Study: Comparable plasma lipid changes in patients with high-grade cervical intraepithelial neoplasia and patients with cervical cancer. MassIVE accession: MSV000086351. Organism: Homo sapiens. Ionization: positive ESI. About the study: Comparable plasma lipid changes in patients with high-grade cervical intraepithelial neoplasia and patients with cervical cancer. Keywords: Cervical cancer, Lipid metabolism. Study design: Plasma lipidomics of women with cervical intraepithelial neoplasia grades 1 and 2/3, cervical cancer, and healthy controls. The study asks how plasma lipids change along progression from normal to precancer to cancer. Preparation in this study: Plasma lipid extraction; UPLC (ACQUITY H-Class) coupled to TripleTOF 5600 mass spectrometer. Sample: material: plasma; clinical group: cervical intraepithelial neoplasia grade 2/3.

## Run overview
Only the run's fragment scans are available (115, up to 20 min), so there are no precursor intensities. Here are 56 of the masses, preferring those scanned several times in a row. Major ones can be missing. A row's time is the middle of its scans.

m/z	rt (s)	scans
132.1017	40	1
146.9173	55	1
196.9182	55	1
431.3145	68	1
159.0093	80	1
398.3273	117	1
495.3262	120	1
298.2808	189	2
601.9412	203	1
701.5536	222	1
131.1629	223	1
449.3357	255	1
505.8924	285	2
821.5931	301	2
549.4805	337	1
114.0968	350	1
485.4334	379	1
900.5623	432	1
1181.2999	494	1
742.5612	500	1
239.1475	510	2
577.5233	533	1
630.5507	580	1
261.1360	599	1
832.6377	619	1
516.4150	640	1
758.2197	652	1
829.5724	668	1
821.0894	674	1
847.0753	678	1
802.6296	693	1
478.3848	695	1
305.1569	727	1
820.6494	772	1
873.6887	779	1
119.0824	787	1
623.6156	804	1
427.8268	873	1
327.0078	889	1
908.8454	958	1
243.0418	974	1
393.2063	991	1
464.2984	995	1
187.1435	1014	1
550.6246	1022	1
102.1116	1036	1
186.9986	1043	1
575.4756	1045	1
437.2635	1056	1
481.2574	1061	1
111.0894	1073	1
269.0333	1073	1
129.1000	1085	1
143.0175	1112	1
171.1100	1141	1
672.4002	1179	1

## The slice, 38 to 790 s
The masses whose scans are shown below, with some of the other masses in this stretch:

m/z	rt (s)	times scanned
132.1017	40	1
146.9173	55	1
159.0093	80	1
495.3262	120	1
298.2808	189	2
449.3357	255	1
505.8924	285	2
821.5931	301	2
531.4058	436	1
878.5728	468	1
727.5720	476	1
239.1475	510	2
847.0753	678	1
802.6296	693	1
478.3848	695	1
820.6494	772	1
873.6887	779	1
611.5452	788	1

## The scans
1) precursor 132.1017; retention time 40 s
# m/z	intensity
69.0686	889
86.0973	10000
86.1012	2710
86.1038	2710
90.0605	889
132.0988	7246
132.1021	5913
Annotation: Precursor loses CH2O2 to 86.0973. Likely formula C6H13NO2 ([M+H]+, ion C6H14NO2+).

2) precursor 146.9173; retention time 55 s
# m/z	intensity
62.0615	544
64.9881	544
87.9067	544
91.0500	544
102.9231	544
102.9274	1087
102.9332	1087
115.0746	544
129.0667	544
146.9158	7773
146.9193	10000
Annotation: Likely inorganic or metal-containing ion. Confidence 0.65.

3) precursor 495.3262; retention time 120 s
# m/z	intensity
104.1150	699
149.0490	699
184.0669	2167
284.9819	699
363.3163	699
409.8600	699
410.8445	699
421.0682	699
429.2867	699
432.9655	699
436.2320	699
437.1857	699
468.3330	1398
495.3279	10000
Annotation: Ion formula probably C24H49NO7P+. What was isolated is the M+1 isotope of that ion.

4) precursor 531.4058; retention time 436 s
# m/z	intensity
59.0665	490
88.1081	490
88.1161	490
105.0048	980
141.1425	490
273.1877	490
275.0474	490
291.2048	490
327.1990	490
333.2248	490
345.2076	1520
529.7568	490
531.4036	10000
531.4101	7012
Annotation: Ion formula probably C30H59O5S+. This scan alone may not settle the call.

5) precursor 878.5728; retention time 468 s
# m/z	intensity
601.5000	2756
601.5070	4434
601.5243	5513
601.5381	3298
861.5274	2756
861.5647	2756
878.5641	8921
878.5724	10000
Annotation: Ion formula probably C50H82NNaO8P+. Another ion of the same compound would help confirm this. Confidence 0.67.

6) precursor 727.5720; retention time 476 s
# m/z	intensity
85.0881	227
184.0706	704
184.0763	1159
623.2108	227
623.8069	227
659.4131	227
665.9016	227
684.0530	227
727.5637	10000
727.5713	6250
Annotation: Likely formula C41H79N2O6P ([M+H]+, ion C41H80N2O6P+).

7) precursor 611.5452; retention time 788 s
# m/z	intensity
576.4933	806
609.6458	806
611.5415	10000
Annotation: Ion formula probably C37H72NO5+. What was isolated is the M+1 isotope of that ion. Confidence 0.66.

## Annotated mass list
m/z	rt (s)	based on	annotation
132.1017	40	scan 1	probably C6H13NO2 [M+H]+
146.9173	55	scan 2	probably an inorganic or metal-containing ion
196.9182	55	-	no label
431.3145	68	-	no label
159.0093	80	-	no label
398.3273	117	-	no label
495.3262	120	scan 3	perhaps an isotope peak of C24H49NO7P+
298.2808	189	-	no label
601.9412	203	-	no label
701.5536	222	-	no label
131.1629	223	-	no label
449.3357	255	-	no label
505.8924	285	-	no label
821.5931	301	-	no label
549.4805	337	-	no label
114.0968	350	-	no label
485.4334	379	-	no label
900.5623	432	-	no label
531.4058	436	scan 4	tentatively C30H59O5S+
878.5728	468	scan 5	tentatively C50H82NNaO8P+
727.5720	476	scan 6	probably C41H79N2O6P [M+H]+
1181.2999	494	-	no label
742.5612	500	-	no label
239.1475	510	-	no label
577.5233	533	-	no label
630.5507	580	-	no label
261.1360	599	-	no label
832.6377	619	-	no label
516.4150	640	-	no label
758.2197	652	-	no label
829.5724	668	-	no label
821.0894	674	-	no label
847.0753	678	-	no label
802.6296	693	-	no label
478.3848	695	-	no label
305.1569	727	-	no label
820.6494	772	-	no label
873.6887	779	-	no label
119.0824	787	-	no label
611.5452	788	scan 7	perhaps an isotope peak of C37H72NO5+
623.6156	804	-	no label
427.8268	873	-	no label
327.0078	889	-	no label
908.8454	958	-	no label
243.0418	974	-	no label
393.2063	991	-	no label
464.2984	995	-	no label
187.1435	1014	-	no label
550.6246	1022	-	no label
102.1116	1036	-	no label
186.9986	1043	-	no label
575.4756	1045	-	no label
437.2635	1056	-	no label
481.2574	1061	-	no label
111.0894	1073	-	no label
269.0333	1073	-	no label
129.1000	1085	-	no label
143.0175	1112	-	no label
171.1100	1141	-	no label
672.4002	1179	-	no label